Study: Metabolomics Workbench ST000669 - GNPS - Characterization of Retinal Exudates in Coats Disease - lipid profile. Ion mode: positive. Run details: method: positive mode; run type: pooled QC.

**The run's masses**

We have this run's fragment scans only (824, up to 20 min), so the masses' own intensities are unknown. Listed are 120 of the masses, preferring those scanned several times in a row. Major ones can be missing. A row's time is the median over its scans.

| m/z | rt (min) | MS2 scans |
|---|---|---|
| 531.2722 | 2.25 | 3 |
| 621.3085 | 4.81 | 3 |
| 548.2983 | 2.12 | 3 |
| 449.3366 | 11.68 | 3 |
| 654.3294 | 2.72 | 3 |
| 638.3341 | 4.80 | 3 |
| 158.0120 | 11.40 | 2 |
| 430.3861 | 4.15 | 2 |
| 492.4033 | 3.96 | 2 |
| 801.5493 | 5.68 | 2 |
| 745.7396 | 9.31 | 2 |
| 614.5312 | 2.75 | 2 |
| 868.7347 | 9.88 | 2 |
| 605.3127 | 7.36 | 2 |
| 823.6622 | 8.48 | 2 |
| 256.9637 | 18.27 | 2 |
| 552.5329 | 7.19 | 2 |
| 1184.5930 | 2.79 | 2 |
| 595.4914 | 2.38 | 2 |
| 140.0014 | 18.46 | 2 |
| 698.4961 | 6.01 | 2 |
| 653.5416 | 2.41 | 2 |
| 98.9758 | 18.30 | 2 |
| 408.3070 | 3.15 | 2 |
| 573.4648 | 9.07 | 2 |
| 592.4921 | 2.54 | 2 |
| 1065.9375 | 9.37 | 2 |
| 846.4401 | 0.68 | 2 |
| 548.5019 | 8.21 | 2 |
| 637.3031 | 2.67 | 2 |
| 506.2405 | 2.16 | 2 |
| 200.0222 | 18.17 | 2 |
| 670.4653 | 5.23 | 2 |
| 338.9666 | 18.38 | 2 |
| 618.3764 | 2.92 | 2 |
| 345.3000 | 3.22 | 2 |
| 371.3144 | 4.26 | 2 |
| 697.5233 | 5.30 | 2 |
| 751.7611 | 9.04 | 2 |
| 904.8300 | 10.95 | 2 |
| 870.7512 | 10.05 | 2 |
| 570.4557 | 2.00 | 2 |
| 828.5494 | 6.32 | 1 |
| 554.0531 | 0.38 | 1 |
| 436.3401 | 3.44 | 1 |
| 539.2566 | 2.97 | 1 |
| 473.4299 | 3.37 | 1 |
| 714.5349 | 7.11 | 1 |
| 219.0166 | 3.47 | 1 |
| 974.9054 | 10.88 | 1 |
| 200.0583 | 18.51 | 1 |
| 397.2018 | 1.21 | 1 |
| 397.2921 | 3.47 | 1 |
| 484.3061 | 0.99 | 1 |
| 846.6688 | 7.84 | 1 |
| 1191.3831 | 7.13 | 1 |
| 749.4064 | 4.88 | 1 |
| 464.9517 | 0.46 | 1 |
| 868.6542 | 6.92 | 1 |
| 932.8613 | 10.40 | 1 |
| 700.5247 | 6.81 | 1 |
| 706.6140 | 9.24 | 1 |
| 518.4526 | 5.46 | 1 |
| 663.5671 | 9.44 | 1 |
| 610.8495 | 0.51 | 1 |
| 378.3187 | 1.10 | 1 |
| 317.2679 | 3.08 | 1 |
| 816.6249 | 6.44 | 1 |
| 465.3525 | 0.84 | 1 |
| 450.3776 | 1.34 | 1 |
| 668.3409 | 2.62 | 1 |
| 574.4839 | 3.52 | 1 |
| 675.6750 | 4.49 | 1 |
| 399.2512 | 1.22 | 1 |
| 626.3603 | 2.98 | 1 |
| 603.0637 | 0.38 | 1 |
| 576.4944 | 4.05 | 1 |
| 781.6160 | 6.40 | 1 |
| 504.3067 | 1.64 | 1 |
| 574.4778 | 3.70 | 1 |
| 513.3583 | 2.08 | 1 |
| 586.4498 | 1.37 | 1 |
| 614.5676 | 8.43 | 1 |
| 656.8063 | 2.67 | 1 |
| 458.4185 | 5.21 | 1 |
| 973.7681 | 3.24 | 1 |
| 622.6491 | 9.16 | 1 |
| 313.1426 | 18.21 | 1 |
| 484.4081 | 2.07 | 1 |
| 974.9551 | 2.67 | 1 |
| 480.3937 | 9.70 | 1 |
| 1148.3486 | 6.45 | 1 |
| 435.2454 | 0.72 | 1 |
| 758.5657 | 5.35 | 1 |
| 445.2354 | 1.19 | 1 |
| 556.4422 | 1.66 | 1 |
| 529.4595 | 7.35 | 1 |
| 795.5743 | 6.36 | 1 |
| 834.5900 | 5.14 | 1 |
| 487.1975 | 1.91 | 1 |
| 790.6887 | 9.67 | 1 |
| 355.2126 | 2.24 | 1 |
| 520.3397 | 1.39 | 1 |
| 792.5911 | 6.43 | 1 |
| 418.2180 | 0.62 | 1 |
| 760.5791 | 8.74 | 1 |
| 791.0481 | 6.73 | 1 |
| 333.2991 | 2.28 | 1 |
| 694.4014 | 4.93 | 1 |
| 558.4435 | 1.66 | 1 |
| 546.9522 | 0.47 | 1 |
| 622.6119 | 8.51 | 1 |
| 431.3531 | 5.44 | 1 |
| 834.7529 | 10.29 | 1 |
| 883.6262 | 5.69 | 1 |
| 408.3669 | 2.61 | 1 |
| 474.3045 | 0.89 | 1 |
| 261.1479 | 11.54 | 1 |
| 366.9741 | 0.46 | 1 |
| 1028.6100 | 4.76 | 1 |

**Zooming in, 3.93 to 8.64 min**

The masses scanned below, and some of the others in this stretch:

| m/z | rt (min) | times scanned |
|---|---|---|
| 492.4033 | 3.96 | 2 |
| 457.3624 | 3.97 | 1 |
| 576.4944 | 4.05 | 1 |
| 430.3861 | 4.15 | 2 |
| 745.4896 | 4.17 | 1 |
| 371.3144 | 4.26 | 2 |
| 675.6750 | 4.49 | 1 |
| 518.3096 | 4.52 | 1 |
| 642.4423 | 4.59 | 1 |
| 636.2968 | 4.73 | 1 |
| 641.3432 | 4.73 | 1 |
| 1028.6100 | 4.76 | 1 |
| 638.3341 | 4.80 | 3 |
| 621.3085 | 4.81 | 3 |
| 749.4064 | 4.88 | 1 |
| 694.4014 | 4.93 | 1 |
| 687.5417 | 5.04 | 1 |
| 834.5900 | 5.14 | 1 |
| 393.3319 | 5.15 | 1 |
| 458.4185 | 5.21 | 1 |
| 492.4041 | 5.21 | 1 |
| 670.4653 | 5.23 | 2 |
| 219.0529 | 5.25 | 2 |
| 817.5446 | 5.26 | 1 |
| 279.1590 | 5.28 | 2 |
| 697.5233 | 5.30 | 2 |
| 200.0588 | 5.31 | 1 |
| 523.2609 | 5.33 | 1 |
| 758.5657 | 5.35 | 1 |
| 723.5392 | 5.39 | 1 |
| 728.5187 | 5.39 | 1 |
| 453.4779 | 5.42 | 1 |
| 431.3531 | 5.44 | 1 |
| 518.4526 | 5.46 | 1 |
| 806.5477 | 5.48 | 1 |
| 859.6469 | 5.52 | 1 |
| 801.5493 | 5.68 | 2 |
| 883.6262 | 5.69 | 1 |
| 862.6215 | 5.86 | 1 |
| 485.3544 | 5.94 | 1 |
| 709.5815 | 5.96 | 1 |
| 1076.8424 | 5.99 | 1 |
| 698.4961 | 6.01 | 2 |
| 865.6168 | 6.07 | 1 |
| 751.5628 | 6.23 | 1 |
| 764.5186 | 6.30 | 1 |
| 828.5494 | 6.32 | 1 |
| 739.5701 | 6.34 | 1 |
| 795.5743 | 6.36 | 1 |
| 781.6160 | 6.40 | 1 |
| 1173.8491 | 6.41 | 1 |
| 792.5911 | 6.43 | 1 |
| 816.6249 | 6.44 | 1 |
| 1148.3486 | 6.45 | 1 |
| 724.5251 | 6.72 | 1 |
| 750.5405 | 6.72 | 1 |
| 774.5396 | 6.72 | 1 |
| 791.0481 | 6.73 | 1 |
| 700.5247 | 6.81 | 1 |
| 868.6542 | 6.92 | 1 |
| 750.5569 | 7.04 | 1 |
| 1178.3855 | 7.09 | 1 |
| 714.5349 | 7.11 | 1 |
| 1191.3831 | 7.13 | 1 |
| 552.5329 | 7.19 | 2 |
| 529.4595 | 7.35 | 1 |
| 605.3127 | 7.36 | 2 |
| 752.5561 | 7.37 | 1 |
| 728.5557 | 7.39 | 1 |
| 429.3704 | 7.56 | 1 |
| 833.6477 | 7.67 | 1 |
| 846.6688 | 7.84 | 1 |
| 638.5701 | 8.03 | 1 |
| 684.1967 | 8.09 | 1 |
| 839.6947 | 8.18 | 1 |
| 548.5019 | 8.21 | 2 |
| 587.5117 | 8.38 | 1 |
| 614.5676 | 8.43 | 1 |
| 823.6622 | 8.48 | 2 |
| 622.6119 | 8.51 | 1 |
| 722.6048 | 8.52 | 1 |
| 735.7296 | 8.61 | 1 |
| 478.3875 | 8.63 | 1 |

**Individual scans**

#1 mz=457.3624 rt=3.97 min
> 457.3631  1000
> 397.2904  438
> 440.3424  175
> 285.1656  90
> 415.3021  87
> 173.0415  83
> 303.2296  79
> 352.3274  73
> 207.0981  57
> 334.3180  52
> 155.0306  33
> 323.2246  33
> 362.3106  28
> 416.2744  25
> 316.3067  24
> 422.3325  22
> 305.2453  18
Ion formula probably C28H50NaO3+. This ion alone may not settle the call.

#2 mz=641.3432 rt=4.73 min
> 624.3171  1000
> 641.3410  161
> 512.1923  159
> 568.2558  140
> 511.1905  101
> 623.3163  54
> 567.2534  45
Precursor loses NH3 to 624.3171.

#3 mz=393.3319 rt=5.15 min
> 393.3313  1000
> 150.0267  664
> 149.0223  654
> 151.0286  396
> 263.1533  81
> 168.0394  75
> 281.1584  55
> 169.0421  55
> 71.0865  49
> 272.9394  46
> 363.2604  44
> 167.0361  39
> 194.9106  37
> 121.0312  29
Small ions: 168.0394 C6H6N3O3+, 71.0865 C5H11+.

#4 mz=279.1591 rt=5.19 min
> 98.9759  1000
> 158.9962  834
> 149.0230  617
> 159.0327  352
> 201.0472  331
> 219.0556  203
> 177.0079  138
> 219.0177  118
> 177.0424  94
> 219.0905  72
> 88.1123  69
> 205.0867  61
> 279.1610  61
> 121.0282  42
Reads as calcium adduct ion (CaC10H27N2O4+). Estimated probability 0.73.

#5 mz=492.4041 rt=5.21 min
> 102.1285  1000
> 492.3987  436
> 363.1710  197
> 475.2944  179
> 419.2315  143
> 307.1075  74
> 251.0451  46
Formula candidates: C30H54NO4+, score 0.25. Small ions: 102.1285 C6H16N+.

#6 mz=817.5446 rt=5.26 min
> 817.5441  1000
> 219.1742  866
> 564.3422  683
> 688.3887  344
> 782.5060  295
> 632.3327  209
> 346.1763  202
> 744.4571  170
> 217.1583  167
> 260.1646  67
C48H73N4O7+; most likely C48H69N3O7 as [M+NH4]+. No structure assigned. Estimated probability 0.74. Likely class: Benzene and substituted derivatives.
Assigned peaks: 217.1583 = C15H21O+; 219.1742 = C15H23O+; 260.1646 = C16H22NO2+; 346.1763 = C18H24N3O4+; 564.3422 = C33H46N3O5+; 632.3327 = C36H46N3O7+; 744.4571 = C44H62N3O7+ (loss of C4H11N); 782.5060 = C48H68N3O6+ (loss of H2O + NH3); 817.5441 = C48H73N4O7+ precursor
Possible structures for C48H69N3O7 [M+NH4]+ (probability): 0.12 CC(C)(C)c1cc(Cn2c(=O)n(Cc3cc(C(C)(C)C)c(O)c(C(C)(C)C)c3)c(=O)n(C(O)c3cc(C(C)(C)C)c(O)c(C(C)(C)C)c3)c2=O)cc(C(C)(C)C)c1O (in silico); 0.04 CC(C)(C)c1cc(Cn2c(=O)n(Cc3cc(C(C)(C)C)c(O)c(C(C)(C)C)c3)c(=O)n(Cc3cc(C(C)(C)C)c(O)c(C(C)(C)CO)c3)c2=O)cc(C(C)(C)C)c1O (in silico); 0.84 something else

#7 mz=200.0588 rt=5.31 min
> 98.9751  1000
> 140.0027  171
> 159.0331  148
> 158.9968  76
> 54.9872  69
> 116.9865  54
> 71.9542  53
Reads as calcium adduct ion (CaC7H14NO3+). Estimated probability 0.58.

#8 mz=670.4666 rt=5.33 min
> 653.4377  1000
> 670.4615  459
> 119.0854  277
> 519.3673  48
C40H64NO7+; most likely C40H60O7 as [M+NH4]+. No structure assigned. Estimated probability 0.79.
Assigned peaks: 119.0854 = C9H11+; 519.3673 = C31H51O6+; 653.4377 = C40H61O7+ (loss of NH3); 670.4615 = C40H64NO7+ precursor

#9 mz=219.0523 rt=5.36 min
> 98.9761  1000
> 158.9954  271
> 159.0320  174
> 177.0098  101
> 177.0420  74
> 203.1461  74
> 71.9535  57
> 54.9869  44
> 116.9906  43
Likely metal adduct ion. Estimated probability 0.60.

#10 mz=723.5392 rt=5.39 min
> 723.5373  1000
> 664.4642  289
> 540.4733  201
Tentatively the lipid SM 34:2;O2 (C39H77N2O6P, [M+Na]+). Estimated probability 0.55.
Assigned peaks: 664.4642 = C36H68NNaO6P+ (loss of C3H9N); 723.5373 = C39H77N2NaO6P+ precursor

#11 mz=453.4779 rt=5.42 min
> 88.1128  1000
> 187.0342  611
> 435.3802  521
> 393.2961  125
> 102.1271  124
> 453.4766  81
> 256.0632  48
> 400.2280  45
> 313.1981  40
Small ions: 102.1271 C6H16N+, 88.1128 C5H14N+.

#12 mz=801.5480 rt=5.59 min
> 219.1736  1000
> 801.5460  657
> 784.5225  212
[M+NH4]+ of C48H69N3O6; best candidate, uncertain: Irganox 3114, CC(C)(C)c1cc(Cn2c(=O)n(Cc3cc(C(C)(C)C)c(O)c(C(C)(C)C)c3)c(=O)n(Cc3cc(C(C)(C)C)c(O)c(C(C)(C)C)c3)c2=O)cc(C(C)(C)C)c1O. Estimated probability 0.65. Likely class: Benzene and substituted derivatives.
Assigned peaks: 219.1736 = C15H23O+; 784.5225 = C48H70N3O6+ (loss of NH3); 801.5460 = C48H73N4O6+ precursor
Possible structures for C48H69N3O6 [M+NH4]+ (probability): 0.65 Irganox 3114, CC(C)(C)c1cc(Cn2c(=O)n(Cc3cc(C(C)(C)C)c(O)c(C(C)(C)C)c3)c(=O)n(Cc3cc(C(C)(C)C)c(O)c(C(C)(C)C)c3)c2=O)cc(C(C)(C)C)c1O; 0.35 something else

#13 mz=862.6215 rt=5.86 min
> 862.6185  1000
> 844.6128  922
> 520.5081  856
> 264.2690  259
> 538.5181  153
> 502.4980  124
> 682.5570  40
Tentatively the lipid Hex2Cer 34:1;O2 (C46H87NO13, [M+H]+). Estimated probability 0.67.
Assigned peaks: 264.2690 = C18H34N+; 502.4980 = C34H64NO+; 520.5081 = C34H66NO2+; 538.5181 = C34H68NO3+; 682.5570 = C40H76NO7+; 844.6128 = C46H86NO12+ (loss of H2O); 862.6185 = C46H88NO13+ precursor

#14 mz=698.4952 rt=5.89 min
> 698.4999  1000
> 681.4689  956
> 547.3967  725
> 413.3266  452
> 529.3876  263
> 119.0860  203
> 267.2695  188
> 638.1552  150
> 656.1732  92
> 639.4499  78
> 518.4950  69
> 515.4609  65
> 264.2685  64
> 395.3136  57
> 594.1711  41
Ion formula probably C42H68NO7+. Estimated probability 0.64.
Assigned peaks: 119.0860 = C9H11+; 264.2685 = C18H34N+; 267.2695 = C18H35O+; 395.3136 = C24H43O4+; 413.3266 = C24H45O5+; 515.4609 = C38H59+; 518.4950 = C34H64NO2+; 529.3876 = C33H53O5+; 547.3967 = C33H55O6+; 681.4689 = C42H65O7+ (loss of NH3); 698.4999 = C42H68NO7+ precursor
Possible structures for C42H64O7 [M+NH4]+ (probability): 0.23 CCCCCCCCCCCCCCCCCC(=O)OCC(O)C1OC(c2ccc(C)c(C)c2)OC2COC(c3ccc(C)c(C)c3)OC21; 0.77 something else

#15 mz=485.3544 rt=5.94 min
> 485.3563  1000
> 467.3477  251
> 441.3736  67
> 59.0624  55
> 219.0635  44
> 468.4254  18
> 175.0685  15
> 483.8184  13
Formula candidates: C26H49N2O6+, score 0.42. Precursor loses H2O to 467.3477.

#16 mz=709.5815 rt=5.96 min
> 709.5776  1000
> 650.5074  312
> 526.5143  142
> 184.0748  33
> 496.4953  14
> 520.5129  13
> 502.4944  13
Formula candidates: C38H82N2O7P+, score 0.15. Precursor loses C3H9N to 650.5074.

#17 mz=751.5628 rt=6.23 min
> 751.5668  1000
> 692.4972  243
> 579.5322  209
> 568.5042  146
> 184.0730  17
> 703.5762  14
Tentatively the lipid SM 36:2;O2 (C41H81N2O6P, [M+Na]+). This scan alone may not settle the call. Estimated probability 0.59.
Assigned peaks: 692.4972 = C38H72NNaO6P+ (loss of C3H9N); 751.5668 = C41H81N2NaO6P+ precursor

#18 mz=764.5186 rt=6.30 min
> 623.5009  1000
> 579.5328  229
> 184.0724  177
Ion formula C43H75NO8P+; adduct and structure open. This scan alone may not settle the call.

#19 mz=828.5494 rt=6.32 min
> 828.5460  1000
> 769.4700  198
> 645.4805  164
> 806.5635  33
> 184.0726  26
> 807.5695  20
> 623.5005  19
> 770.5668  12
Ion formula C46H80NNaO8P+; adduct and structure open.

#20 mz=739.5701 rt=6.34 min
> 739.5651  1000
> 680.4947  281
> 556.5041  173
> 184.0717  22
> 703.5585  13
Formula candidates: C40H81N2NaO6P+, score 0.16. Precursor loses C3H9N to 680.4947.

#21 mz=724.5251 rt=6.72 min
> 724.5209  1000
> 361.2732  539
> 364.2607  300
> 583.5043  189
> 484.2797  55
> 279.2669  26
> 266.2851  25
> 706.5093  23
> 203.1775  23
Tentatively the lipid PE O-36:5 (C41H74NO7P, [M+H]+). Estimated probability 0.59.
Assigned peaks: 266.2851 = C18H36N+; 279.2669 = C19H35O+; 361.2732 = C23H37O3+; 484.2797 = C25H43NO6P+; 583.5043 = C39H67O3+; 724.5209 = C41H75NO7P+ precursor

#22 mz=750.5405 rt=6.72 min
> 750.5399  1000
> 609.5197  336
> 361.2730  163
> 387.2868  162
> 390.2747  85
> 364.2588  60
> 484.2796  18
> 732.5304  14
Ion formula C43H77NO7P+; adduct and structure open. Estimated probability 0.99. Likely class: Glycerophospholipids.
Assigned peaks: 361.2730 = C23H37O3+; 364.2588 = C18H39NO4P+; 387.2868 = C25H39O3+; 390.2747 = C20H41NO4P+; 484.2796 = C25H43NO6P+; 732.5304 = C43H75NO6P+ (loss of H2O); 750.5399 = C43H77NO7P+ precursor

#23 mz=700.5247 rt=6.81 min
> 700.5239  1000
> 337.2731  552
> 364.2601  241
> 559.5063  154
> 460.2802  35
Tentatively the lipid PE O-34:3 (C39H74NO7P, [M+H]+). Estimated probability 0.58.
Assigned peaks: 337.2731 = C21H37O3+; 364.2601 = C18H39NO4P+; 460.2802 = C23H43NO6P+; 559.5063 = C37H67O3+; 700.5239 = C39H75NO7P+ precursor

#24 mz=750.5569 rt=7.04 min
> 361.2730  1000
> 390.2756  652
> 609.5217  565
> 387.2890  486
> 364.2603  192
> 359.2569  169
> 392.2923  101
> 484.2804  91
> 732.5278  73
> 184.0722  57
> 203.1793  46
Ion formula probably C40H81NO9P+. Estimated probability 0.73. Likely class: Glycerophospholipids.
Assigned peaks: 184.0722 = C5H15NO4P+; 203.1793 = C15H23+; 359.2569 = C23H35O3+; 361.2730 = C23H37O3+; 387.2890 = C25H39O3+; 609.5217 = C34H74O6P+

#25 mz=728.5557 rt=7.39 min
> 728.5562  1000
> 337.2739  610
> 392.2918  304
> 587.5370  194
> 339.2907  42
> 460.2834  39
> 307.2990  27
Tentatively the lipid PE O-36:3 (C41H78NO7P, [M+H]+). Estimated probability 0.52.
Assigned peaks: 307.2990 = C21H39O+; 337.2739 = C21H37O3+; 339.2907 = C21H39O3+; 460.2834 = C23H43NO6P+; 587.5370 = C39H71O3+; 728.5562 = C41H79NO7P+ precursor

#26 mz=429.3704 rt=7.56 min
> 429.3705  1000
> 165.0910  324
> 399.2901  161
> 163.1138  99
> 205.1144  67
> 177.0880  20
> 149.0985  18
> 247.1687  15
Ion formula probably C29H49O2+. This spectrum alone may not be enough to confirm it.

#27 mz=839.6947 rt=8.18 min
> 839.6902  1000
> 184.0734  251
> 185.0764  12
sphingomyelin; SM 44:3;O2; C49H95N2O6P; [M+H]+. Only the total of carbons and double bonds is known.
Assigned peaks: 184.0734 = C5H15NO4P+; 839.6902 = C49H96N2O6P+ precursor

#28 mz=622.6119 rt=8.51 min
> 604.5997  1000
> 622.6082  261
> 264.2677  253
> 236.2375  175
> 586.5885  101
C40H80NO3+; most likely C40H79NO3 as [M+H]+. No structure assigned. Estimated probability 0.99. Likely class: Sphingolipids.
Assigned peaks: 236.2375 = C16H30N+; 264.2677 = C18H34N+; 586.5885 = C40H76NO+ (loss of 2 H2O); 604.5997 = C40H78NO2+ (loss of H2O); 622.6082 = C40H80NO3+ precursor

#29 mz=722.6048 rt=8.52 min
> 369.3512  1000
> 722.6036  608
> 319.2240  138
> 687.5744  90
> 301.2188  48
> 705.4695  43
[M+NH4]+ of CE 20:4;O2, C47H76O4. Estimated probability 0.91.
Assigned peaks: 319.2240 = C20H31O3+; 369.3512 = C27H45+; 687.5744 = C47H75O3+ (loss of H2O + NH3); 722.6036 = C47H80NO4+ precursor

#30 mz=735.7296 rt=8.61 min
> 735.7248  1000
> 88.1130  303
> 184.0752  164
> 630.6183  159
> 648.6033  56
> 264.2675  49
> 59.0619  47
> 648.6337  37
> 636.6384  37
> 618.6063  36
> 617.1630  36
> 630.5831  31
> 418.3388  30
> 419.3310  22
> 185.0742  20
Formula candidates: C47H95N2O3+, score 0.19. Small ions: 88.1130 C5H14N+.

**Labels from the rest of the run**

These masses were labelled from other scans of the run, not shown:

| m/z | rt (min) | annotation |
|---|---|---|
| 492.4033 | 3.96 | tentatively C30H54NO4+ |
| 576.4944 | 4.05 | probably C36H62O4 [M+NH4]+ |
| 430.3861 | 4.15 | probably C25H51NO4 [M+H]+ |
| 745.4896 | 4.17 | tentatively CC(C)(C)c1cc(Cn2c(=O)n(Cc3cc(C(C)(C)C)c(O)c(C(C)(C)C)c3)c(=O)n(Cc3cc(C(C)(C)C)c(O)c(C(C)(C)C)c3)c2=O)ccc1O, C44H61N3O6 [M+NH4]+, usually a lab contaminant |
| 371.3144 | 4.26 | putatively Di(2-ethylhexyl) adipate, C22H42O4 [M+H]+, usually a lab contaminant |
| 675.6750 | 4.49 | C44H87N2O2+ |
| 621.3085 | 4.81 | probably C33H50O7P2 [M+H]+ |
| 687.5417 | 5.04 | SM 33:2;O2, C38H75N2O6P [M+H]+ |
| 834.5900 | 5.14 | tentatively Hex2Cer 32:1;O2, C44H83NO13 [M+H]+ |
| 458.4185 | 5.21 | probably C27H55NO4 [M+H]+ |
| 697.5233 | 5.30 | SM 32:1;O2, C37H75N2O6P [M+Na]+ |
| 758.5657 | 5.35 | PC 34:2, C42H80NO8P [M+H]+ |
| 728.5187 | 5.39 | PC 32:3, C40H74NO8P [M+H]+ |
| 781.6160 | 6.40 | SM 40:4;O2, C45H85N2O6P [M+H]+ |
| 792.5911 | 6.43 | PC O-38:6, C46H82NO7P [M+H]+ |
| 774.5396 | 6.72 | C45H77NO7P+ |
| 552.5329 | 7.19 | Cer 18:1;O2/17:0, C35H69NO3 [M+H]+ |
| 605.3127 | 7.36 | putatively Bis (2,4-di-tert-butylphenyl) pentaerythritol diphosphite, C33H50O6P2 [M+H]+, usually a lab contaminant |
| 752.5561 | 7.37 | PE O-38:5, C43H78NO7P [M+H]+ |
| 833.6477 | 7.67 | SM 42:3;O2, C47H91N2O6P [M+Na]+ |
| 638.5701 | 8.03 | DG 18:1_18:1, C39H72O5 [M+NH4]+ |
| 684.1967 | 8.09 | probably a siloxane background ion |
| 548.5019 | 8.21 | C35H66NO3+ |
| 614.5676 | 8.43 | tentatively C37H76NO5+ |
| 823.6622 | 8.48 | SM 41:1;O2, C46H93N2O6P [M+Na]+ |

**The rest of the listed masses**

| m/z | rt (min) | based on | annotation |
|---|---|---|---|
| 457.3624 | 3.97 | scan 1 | tentatively C28H50NaO3+ |
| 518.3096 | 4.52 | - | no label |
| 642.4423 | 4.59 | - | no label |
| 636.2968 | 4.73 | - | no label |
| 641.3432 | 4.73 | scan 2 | no label |
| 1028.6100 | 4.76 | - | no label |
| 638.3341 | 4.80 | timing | probably [M+NH4]+ of the molecule that gives 621.3085 (C33H50O7P2) |
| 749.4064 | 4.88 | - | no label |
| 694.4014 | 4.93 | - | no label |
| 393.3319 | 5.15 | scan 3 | no label |
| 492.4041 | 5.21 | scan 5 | no label |
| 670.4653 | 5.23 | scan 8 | probably C40H60O7 [M+NH4]+ |
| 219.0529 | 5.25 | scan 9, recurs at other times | probably a metal adduct ion (perhaps background, or a peak's tail) |
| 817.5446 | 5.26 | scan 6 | probably C48H69N3O7 [M+NH4]+ |
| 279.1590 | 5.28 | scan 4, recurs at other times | probably a calcium adduct ion (perhaps background, or a peak's tail) |
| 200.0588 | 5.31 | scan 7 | probably a calcium adduct ion |
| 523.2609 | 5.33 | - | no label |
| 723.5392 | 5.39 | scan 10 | tentatively SM 34:2;O2, C39H77N2O6P [M+Na]+ |
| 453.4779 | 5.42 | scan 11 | no label |
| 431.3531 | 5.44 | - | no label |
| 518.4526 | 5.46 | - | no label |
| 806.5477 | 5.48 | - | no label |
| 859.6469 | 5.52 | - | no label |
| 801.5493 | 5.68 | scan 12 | tentatively Irganox 3114, C48H69N3O6 [M+NH4]+, usually a lab contaminant |
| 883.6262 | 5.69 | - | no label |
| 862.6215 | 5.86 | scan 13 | tentatively Hex2Cer 34:1;O2, C46H87NO13 [M+H]+ |
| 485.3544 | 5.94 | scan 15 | no label |
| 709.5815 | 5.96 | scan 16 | no label |
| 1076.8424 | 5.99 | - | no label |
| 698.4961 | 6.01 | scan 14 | tentatively C42H68NO7+ |
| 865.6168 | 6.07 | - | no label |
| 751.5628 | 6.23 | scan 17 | tentatively SM 36:2;O2, C41H81N2O6P [M+Na]+ |
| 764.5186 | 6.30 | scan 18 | probably C43H75NO8P+ |
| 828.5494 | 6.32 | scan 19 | probably C46H80NNaO8P+ |
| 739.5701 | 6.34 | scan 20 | no label |
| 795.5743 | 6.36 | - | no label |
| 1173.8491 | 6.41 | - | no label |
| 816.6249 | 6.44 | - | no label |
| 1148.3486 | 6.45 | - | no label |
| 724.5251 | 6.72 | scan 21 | tentatively PE O-36:5, C41H74NO7P [M+H]+ |
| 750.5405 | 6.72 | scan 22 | C43H77NO7P+ |
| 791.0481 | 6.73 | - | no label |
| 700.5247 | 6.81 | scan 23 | tentatively PE O-34:3, C39H74NO7P [M+H]+ |
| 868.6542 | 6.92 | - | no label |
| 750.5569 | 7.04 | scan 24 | tentatively C40H81NO9P+ |
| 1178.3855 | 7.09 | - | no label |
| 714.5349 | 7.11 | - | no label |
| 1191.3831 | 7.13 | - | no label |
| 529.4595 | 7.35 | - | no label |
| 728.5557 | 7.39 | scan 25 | tentatively PE O-36:3, C41H78NO7P [M+H]+ |
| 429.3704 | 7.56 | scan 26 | tentatively C29H49O2+ |
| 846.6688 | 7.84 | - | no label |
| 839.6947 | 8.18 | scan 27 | SM 44:3;O2, C49H95N2O6P [M+H]+ |
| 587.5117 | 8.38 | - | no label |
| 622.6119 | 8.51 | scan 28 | probably C40H79NO3 [M+H]+ |
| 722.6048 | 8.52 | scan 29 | CE 20:4;O2, C47H76O4 [M+NH4]+ |
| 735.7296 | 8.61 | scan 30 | no label |
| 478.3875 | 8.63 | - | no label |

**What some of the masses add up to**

- At 4.81 min, 2 masses probably come from one molecule, C33H50O7P2: 621.3085 [M+H]+ and 638.3341 [M+NH4]+.